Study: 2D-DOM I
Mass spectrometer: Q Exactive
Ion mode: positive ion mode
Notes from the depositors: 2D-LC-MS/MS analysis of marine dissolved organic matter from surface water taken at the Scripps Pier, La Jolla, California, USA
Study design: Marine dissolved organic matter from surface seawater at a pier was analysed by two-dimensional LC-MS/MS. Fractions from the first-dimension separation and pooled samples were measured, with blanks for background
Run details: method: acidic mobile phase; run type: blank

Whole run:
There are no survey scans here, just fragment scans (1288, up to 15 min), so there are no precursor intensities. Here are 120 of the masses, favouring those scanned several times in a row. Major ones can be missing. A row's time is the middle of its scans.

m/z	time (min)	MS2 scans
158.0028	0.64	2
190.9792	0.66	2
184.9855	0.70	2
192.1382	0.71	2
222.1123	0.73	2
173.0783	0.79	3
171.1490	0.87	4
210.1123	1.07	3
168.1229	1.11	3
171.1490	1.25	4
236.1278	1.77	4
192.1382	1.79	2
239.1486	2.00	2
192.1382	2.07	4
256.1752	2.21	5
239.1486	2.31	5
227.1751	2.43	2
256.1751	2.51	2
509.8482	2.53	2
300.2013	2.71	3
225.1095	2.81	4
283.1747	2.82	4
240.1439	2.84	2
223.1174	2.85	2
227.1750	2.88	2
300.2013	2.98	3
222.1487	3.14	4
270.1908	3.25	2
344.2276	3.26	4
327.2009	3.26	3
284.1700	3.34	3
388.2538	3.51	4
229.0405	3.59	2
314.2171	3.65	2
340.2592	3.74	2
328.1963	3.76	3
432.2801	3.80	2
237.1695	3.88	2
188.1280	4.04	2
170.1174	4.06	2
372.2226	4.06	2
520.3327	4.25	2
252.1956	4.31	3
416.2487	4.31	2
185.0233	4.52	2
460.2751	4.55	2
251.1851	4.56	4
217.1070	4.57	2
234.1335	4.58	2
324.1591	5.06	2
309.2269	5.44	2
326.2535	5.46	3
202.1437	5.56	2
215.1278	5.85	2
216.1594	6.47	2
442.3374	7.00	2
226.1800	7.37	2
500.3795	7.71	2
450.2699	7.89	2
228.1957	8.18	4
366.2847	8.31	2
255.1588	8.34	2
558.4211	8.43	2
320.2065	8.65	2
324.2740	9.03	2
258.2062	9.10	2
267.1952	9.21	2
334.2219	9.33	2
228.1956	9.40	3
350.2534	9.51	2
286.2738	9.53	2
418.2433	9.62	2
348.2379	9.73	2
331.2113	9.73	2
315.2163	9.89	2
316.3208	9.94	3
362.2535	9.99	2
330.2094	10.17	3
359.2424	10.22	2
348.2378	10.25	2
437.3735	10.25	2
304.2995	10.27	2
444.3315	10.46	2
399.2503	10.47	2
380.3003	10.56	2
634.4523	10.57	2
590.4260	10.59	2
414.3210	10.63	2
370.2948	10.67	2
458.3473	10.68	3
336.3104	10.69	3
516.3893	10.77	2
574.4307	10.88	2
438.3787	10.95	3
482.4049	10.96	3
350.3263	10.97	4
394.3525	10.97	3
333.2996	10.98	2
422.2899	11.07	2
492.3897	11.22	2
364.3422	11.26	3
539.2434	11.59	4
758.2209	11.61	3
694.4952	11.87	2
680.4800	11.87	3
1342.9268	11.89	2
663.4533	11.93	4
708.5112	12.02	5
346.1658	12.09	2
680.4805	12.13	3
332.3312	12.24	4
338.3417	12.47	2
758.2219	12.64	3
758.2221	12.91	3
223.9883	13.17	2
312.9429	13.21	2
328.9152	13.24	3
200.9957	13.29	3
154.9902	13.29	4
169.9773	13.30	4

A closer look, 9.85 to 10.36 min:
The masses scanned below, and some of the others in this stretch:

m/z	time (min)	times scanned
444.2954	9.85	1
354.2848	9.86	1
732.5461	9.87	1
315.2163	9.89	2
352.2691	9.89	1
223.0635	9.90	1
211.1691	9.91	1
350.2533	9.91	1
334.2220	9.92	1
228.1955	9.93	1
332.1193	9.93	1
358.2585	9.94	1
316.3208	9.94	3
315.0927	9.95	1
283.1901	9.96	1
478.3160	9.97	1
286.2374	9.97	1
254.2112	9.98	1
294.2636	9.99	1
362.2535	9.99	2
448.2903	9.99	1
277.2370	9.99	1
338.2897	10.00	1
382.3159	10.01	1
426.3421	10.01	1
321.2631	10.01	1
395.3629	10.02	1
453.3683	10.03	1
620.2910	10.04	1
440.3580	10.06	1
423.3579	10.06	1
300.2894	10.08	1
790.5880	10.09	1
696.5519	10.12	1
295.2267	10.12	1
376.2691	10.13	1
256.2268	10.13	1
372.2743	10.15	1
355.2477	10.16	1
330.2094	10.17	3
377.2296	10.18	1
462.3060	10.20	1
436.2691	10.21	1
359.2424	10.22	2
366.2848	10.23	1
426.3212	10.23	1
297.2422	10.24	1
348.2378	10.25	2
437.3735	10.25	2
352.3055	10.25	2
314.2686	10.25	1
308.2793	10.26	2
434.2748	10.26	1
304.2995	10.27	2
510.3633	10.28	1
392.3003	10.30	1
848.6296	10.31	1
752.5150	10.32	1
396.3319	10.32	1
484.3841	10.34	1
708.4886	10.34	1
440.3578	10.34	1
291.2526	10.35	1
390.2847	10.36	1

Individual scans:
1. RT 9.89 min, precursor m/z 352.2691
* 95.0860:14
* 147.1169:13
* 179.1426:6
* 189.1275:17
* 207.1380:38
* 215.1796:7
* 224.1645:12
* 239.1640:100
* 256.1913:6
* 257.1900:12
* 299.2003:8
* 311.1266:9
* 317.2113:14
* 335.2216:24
Low-mass fragments fit 147.1169 C11H15+, 95.0860 C7H11+. Formula candidates: C17H38NO6+ 0.29.

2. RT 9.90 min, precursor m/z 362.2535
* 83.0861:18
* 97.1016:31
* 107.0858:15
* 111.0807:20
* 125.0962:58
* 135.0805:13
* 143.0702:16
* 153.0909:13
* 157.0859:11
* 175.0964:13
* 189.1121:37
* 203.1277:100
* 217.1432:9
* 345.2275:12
Fragment formulas: 203.1277 C10H19O4+, 125.0962 C8H13O+. Composition C18H36NO6+; not identified further. Estimated probability 1.00. Class: Fatty Acyls.

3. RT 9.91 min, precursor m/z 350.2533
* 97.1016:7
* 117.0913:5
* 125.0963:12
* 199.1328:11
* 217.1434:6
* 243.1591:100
Tentative composition C17H36NO6+. Another ion of the same compound would help confirm this. Some main peaks are unassigned, so the spectrum may be mixed.

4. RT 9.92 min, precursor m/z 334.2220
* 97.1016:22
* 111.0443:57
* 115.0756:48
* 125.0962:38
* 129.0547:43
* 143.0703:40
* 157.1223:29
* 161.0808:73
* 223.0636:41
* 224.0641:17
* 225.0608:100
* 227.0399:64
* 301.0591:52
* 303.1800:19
Precursor loses CH5N to 303.1800. C16H32NO6+; most likely C16H28O6 as [M+NH4]+. No structure assigned. Estimated probability 0.94. Class: Fatty Acyls.

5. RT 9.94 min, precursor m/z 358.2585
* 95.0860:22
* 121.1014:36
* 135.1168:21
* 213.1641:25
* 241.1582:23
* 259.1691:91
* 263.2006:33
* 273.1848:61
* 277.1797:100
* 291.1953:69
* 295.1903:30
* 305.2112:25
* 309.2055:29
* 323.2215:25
Fragments: 291.1953 C18H27O3+, 277.1797 C17H25O3+, 273.1848 C18H25O2+, 259.1691 C17H23O2+. Composition C19H36NO5+; not identified further. Estimated probability 1.00.

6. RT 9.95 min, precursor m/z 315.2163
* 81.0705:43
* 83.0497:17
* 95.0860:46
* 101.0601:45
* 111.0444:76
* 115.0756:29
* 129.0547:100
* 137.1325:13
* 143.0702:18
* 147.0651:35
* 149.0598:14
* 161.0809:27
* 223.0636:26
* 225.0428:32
Assigned product ions: 129.0547 C6H9O3+, 111.0444 C6H7O2+, 101.0601 C5H9O2+, 95.0860 C7H11+. C17H31O5+; most likely C17H30O5 as [M+H]+. No structure assigned. Estimated probability 0.86.

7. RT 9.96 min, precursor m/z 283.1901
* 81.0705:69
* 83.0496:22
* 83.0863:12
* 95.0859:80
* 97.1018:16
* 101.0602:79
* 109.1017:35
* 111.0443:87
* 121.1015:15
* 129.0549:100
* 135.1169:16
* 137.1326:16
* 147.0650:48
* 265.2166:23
Fragments: 147.0650 C6H11O4+, 129.0549 C6H9O3+, 111.0443 C6H7O2+, 101.0602 C5H9O2+, 95.0859 C7H11+, 81.0705 C6H9+. C16H27O4+; most likely C16H26O4 as [M+H]+. No structure assigned. Estimated probability 0.85.
Structure candidates for C16H26O4 [M+H]+, most likely first: 5% 6-(3,7-dimethylocta-2,6-dienoxy)-6-oxohexanoic acid, CC(C)=CCCC(C)=CCOC(=O)CCCCC(=O)O; 4% CCCCCC=CC=CCOC(=O)CCCCC(=O)O (in silico); 4% bis(3-methylbut-2-enyl) hexanedioate, CC(C)=CCOC(=O)CCCCC(=O)OCC=C(C)C; 87% not listed

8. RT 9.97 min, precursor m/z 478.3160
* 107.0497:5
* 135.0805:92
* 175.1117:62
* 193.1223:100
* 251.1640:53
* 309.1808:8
Assigned product ions: 193.1223 C12H17O2+, 135.0805 C9H11O+. Composition C27H44NO6+; not identified further. Estimated probability 1.00. Class: Benzene and substituted derivatives.

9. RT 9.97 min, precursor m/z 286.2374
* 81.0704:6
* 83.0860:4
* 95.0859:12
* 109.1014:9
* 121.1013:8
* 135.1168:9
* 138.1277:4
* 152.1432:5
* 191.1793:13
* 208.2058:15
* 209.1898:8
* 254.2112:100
C16H32NO3+; most likely C16H31NO3 as [M+H]+. No structure assigned. Estimated probability 0.99.

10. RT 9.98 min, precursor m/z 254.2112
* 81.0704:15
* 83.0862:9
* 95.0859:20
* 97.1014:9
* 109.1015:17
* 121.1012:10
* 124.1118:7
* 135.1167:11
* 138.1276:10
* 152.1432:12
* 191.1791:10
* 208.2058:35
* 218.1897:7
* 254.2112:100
Assigned product ions: 208.2058 C14H26N+, 109.1015 C8H13+, 95.0859 C7H11+. Composition C15H28NO2+; not identified further. Estimated probability 0.99.

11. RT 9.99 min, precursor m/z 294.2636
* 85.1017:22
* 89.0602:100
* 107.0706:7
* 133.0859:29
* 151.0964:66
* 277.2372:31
Assigned product ions: 277.2372 C15H33O4+, 151.0964 C6H15O4+, 107.0706 C4H11O3+, 85.1017 C6H13+. C15H36NO4+; most likely C15H32O4 as [M+NH4]+. No structure assigned. Estimated probability 0.99. Class: Organooxygen compounds.
Structure candidates for C15H32O4 [M+NH4]+, most likely first: 45% 2-[2-(2-nonoxyethoxy)ethoxy]ethanol, CCCCCCCCCOCCOCCOCCO; 4% 2-[2-[2-(7-methyloctoxy)ethoxy]ethoxy]ethanol, CC(C)CCCCCCOCCOCCOCCO; 51% not listed

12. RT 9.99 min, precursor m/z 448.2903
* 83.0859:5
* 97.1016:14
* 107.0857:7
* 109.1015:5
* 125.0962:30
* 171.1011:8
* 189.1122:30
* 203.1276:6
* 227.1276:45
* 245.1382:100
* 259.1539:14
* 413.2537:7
Assigned product ions: 259.1539 C13H23O5+, 245.1382 C12H21O5+, 227.1276 C12H19O4+, 189.1122 C9H17O4+, 125.0962 C8H13O+, 97.1016 C7H13+. C22H42NO8+; most likely C22H38O8 as [M+NH4]+. No structure assigned. Estimated probability 0.96.

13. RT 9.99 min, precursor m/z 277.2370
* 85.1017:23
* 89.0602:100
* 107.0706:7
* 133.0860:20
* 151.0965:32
Appears at about the same time as scan 11, and together they fit one molecule, C15H32O4, as [M+NH4]+ there and [M+H]+ here. So this ion is probably C15H33O4+.

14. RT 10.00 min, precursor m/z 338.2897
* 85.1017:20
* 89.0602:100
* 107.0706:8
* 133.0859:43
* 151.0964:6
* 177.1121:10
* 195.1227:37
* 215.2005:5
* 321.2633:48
Assigned ions: 321.2633 C17H37O5+, 195.1227 C8H19O5+, 85.1017 C6H13+. C17H40NO5+; most likely C17H36O5 as [M+NH4]+. No structure assigned. Estimated probability 1.00. Class: Organooxygen compounds.
Structure candidates for C17H36O5 [M+NH4]+, most likely first: 34% 2-[2-[2-(2-nonoxyethoxy)ethoxy]ethoxy]ethanol, CCCCCCCCCOCCOCCOCCOCCO; 6% 2-[2-[2-[2-(7-methyloctoxy)ethoxy]ethoxy]ethoxy]ethanol, CC(C)CCCCCCOCCOCCOCCOCCO; 60% not listed

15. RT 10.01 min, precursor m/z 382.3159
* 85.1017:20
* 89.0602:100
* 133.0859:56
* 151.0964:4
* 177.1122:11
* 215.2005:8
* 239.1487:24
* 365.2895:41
Assigned ions: 365.2895 C19H41O6+, 133.0859 C6H13O3+, 89.0602 C4H9O2+. C19H44NO6+; most likely C19H40O6 as [M+NH4]+. No structure assigned. Estimated probability 1.00. Class: Organooxygen compounds.

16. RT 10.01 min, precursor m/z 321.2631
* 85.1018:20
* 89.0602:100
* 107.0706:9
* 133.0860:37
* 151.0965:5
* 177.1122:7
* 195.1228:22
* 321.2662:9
Appears at about the same time as scan 14, and together they fit one molecule, C17H36O5, as [M+NH4]+ there and [M+H]+ here. That would make the ion C17H37O5+.

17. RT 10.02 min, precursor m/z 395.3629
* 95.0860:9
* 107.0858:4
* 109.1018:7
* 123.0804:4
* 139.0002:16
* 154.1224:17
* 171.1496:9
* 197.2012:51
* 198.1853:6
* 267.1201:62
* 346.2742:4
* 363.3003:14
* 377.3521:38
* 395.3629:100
Peaks explained: 198.1853 C12H24NO+, 197.2012 C12H25N2+, 171.1496 C9H19N2O+, 154.1224 C9H16NO+, 109.1018 C8H13+, 95.0860 C7H11+. Tentative composition C24H47N2O2+.

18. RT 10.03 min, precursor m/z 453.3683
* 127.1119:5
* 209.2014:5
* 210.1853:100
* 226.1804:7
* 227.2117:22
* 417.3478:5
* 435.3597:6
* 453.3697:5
Tentative composition C26H49N2O4+. Estimated probability 0.87.

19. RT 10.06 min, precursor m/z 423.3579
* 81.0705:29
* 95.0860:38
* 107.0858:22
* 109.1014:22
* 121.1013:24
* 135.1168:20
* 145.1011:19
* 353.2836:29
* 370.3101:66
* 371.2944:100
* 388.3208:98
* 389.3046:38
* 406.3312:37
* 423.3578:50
Precursor loses H2O + NH3 to 388.3208. Formula candidates: C25H47N2O3+ 0.97. The first would be C25H46N2O3 as [M+H]+. Assuming C25H47N2O3+: fragments: 406.3312 C25H44NO3+, 388.3208 C25H42NO2+, 370.3101 C25H40NO+, 95.0860 C7H11+.

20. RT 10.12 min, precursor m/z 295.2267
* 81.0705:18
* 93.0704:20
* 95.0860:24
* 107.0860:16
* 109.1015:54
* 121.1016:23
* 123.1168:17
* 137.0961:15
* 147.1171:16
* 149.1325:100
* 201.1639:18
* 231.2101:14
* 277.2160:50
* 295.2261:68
Assigned ions: 277.2160 C18H29O2+, 149.1325 C11H17+, 109.1015 C8H13+. Composition C18H31O3+; not identified further. Estimated probability 1.00.

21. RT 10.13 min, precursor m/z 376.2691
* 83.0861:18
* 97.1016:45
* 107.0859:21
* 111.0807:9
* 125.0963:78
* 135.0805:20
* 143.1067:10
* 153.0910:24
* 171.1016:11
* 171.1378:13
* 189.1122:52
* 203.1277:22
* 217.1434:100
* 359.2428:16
Fragments: 217.1434 C11H21O4+, 189.1122 C9H17O4+, 125.0963 C8H13O+. C19H38NO6+; most likely C19H34O6 as [M+NH4]+. No structure assigned. Estimated probability 0.97.
Structure candidates for C19H34O6 [M+NH4]+, most likely first: 17% CCOC(=O)CCCCCCCC(=O)OCCCCCCCC(=O)O (in silico); 3% CCOC(=O)CCCCCCCOC(=O)CCCCCCCC(=O)O (in silico); 80% not listed

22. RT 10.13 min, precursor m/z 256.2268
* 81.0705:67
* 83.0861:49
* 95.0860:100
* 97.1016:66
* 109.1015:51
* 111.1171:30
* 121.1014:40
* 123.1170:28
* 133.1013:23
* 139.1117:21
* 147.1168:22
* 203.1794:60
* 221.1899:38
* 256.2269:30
Peaks explained: 97.1016 C7H13+, 95.0860 C7H11+, 81.0705 C6H9+. Composition C15H30NO2+; not identified further. Estimated probability 0.99.

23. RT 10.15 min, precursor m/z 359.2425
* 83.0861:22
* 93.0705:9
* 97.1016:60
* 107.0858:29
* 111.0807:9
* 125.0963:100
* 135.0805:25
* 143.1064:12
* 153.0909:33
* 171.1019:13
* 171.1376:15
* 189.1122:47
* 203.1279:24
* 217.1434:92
Fragment formulas: 217.1434 C11H21O4+, 189.1122 C9H17O4+, 153.0909 C9H13O2+, 125.0963 C8H13O+, 107.0858 C8H11+, 97.1016 C7H13+. C19H35O6+; most likely C19H34O6 as [M+H]+. No structure assigned. Estimated probability 0.95. Class: Fatty Acyls.
Structure candidates for C19H34O6 [M+H]+, most likely first: 15% CCOC(=O)CCCCCCCC(=O)OCCCCCCCC(=O)O (in silico); 4% CCOC(=O)CCCCCCCOC(=O)CCCCCCCC(=O)O (in silico); 81% not listed

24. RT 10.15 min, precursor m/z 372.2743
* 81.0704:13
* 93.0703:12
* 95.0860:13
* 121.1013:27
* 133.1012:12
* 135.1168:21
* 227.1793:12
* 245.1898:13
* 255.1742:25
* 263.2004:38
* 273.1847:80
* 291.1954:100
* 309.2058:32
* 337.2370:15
Fragments: 309.2058 C18H29O4+, 291.1954 C18H27O3+, 273.1847 C18H25O2+, 263.2004 C17H27O2+. Composition C20H38NO5+; not identified further. Estimated probability 1.00.

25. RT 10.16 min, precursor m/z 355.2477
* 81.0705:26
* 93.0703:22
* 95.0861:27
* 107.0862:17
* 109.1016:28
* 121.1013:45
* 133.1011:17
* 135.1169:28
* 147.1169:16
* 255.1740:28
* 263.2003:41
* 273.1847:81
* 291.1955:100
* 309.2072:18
Fragments: 291.1955 C18H27O3+, 273.1847 C18H25O2+, 263.2003 C17H27O2+, 121.1013 C9H13+. C20H35O5+; most likely C20H34O5 as [M+H]+. No structure assigned. Estimated probability 0.96.

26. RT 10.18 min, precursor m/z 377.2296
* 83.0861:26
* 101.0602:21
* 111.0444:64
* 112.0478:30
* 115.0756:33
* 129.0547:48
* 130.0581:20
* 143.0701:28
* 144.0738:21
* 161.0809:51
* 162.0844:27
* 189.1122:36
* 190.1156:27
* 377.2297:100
Appears at about the same time as scan 25, and together they fit one molecule, C20H34O5, as [M+H]+ there and [M+Na]+ here. So this ion is probably C20H34NaO5+.

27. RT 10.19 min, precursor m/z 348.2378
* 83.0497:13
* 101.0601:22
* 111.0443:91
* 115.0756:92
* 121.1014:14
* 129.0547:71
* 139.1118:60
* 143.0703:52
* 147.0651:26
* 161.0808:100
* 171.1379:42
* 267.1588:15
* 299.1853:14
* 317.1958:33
Assigned ions: 161.0808 C7H13O4+, 115.0756 C6H11O2+. C17H34NO6+; most likely C17H30O6 as [M+NH4]+. No structure assigned. Estimated probability 1.00. Class: Fatty Acyls.

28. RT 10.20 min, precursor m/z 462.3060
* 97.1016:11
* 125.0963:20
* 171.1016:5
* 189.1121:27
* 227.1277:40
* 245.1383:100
Fragments: 245.1383 C12H21O5+, 227.1277 C12H19O4+, 189.1121 C9H17O4+, 125.0963 C8H13O+. Tentative composition C23H44NO8+. Estimated probability 0.61.

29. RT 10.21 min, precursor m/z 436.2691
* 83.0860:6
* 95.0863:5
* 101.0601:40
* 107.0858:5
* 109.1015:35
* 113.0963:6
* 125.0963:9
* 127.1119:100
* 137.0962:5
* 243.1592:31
Peaks explained: 243.1592 C13H23O4+, 127.1119 C8H15O+, 125.0963 C8H13O+, 113.0963 C7H13O+, 109.1015 C8H13+, 101.0601 C5H9O2+. Composition C24H38NO6+; not identified further. Estimated probability 0.96.

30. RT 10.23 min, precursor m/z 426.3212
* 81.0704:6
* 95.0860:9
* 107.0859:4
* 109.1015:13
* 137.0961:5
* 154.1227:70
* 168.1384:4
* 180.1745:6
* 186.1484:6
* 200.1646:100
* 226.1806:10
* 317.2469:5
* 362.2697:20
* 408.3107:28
Peaks explained: 200.1646 C11H22NO2+, 154.1227 C9H16NO+. C24H44NO5+; most likely C24H43NO5 as [M+H]+. No structure assigned. Estimated probability 0.88.

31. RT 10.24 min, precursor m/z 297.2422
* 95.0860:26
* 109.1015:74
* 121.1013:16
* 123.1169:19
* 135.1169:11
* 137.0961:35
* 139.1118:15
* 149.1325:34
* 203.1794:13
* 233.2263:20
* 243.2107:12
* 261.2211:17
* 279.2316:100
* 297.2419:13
Assigned product ions: 279.2316 C18H31O2+, 109.1015 C8H13+. Composition C18H33O3+; not identified further. Estimated probability 1.00.

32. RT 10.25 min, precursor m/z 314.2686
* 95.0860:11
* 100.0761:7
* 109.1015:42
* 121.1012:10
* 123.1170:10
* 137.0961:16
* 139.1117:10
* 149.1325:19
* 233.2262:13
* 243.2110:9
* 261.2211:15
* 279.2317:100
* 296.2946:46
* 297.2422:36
Peaks explained: 297.2422 C18H33O3+, 279.2317 C18H31O2+, 149.1325 C11H17+, 109.1015 C8H13+. C18H36NO3+; most likely C18H32O3 as [M+NH4]+. No structure assigned. Estimated probability 0.97.

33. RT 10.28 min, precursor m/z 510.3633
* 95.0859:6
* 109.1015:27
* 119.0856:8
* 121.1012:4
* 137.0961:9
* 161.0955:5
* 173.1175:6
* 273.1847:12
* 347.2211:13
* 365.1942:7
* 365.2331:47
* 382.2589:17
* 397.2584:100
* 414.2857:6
Low-mass fragments fit 173.1175 C9H17O3+, 137.0961 C9H13O+, 119.0856 C9H11+, 109.1015 C8H13+, 95.0859 C7H11+.

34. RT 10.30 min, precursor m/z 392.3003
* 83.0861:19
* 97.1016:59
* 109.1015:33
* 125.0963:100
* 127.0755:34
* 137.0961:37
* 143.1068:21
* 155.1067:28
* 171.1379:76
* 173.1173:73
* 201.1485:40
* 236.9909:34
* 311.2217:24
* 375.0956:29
Peaks explained: 173.1173 C9H17O3+, 171.1379 C10H19O2+, 125.0963 C8H13O+. Composition C20H42NO6+; not identified further. Estimated probability 1.00.

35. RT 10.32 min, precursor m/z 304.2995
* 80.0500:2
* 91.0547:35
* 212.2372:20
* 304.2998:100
Peaks explained: 212.2372 C14H30N+, 91.0547 C7H7+, 80.0500 C5H6N+. Composition C21H38N+; not identified further. Estimated probability 1.00. Class: Benzene and substituted derivatives.

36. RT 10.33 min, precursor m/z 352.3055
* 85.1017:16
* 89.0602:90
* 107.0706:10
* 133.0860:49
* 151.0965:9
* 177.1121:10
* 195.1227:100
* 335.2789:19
Assigned product ions: 335.2789 C18H39O5+, 195.1227 C8H19O5+, 107.0706 C4H11O3+, 85.1017 C6H13+. C18H42NO5+; most likely C18H38O5 as [M+NH4]+. No structure assigned. Estimated probability 0.98. Class: Organooxygen compounds.
Structure candidates for C18H38O5 [M+NH4]+, most likely first: 37% 2-[2-[2-(2-decoxyethoxy)ethoxy]ethoxy]ethanol, CCCCCCCCCCOCCOCCOCCOCCO; 5% 2-[2-[2-[2-(8-methylnonoxy)ethoxy]ethoxy]ethoxy]ethanol, CC(C)CCCCCCCOCCOCCOCCOCCO; 58% not listed

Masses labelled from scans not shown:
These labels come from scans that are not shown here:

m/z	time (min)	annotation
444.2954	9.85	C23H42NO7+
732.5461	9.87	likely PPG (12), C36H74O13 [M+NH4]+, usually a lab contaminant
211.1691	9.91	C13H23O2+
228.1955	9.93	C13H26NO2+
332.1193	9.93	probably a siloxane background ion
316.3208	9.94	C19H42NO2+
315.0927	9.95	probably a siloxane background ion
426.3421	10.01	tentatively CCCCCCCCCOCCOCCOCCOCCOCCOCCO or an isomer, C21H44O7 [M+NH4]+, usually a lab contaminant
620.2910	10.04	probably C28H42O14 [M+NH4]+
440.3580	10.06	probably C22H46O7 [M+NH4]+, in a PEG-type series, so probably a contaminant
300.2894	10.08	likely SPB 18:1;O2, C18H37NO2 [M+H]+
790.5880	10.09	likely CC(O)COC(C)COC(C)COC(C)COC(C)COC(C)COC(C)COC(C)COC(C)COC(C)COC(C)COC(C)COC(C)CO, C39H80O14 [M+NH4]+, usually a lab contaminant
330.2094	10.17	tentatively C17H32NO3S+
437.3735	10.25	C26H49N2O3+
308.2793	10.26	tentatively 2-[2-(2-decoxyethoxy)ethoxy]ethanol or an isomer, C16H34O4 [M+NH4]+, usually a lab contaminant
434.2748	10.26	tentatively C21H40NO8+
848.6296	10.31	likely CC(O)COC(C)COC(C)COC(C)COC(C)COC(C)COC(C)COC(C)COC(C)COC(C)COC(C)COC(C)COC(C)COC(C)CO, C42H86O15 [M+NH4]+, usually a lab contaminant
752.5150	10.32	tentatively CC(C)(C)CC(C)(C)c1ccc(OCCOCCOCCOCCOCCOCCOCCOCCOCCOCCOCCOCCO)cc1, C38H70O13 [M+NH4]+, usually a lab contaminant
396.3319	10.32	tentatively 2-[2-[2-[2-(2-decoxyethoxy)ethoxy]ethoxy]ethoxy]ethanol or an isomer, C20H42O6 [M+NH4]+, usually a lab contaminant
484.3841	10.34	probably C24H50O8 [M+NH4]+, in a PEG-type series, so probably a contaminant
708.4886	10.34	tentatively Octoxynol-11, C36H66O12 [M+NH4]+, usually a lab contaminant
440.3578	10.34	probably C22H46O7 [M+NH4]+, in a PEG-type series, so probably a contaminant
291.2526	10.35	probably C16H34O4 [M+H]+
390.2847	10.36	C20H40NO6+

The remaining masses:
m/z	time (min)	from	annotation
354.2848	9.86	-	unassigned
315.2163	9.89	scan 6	probably C17H30O5 [M+H]+
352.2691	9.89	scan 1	unassigned
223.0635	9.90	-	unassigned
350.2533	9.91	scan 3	tentatively C17H36NO6+ (the spectrum may be mixed)
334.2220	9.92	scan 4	probably C16H28O6 [M+NH4]+
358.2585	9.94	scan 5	C19H36NO5+
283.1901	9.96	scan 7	probably C16H26O4 [M+H]+
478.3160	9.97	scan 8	C27H44NO6+
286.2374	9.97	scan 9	probably C16H31NO3 [M+H]+
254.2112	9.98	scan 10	C15H28NO2+
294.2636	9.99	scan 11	probably C15H32O4 [M+NH4]+
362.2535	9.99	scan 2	C18H36NO6+
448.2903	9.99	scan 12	probably C22H38O8 [M+NH4]+
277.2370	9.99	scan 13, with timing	probably [M+H]+ of the molecule that gives 294.2636 (C15H32O4)
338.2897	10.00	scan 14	probably C17H36O5 [M+NH4]+
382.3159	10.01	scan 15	probably C19H40O6 [M+NH4]+
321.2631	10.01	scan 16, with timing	probably [M+H]+ of the molecule that gives 338.2897 (C17H36O5)
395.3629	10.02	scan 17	tentatively C24H47N2O2+
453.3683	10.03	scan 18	tentatively C26H49N2O4+
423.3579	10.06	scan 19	unassigned
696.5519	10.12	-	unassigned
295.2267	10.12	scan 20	C18H31O3+
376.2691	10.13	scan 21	probably C19H34O6 [M+NH4]+
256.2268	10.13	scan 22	C15H30NO2+
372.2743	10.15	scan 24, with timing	probably [M+NH4]+ of the molecule that gives 355.2477 (C20H34O5)
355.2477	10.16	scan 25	probably C20H34O5 [M+H]+
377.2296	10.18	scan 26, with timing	probably [M+Na]+ of the molecule that gives 355.2477 (C20H34O5)
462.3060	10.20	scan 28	tentatively C23H44NO8+
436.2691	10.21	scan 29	C24H38NO6+
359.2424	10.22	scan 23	probably C19H34O6 [M+H]+
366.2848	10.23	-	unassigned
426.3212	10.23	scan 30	probably C24H43NO5 [M+H]+
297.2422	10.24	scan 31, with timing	probably [M+H]+ of the molecule that gives 314.2686 (C18H32O3)
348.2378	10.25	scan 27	probably C17H30O6 [M+NH4]+
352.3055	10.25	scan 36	probably C18H38O5 [M+NH4]+, in a PEG-type series, so probably a contaminant
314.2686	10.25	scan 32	probably C18H32O3 [M+NH4]+
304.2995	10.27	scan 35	C21H38N+
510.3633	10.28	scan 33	unassigned
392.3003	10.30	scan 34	C20H42NO6+

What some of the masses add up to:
- At 9.99 min, 2 masses probably come from one molecule, C15H32O4: 294.2636 [M+NH4]+ and 277.2370 [M+H]+.
- At 10.00 min, 2 masses probably come from one molecule, C17H36O5: 338.2897 [M+NH4]+ and 321.2631 [M+H]+.
- At 10.16 min, 3 masses probably come from one molecule, C20H34O5: 355.2477 [M+H]+, 377.2296 [M+Na]+ and 372.2743 [M+NH4]+.
- At 10.25 min, 2 masses probably come from one molecule, C18H32O3: 314.2686 [M+NH4]+ and 297.2422 [M+H]+.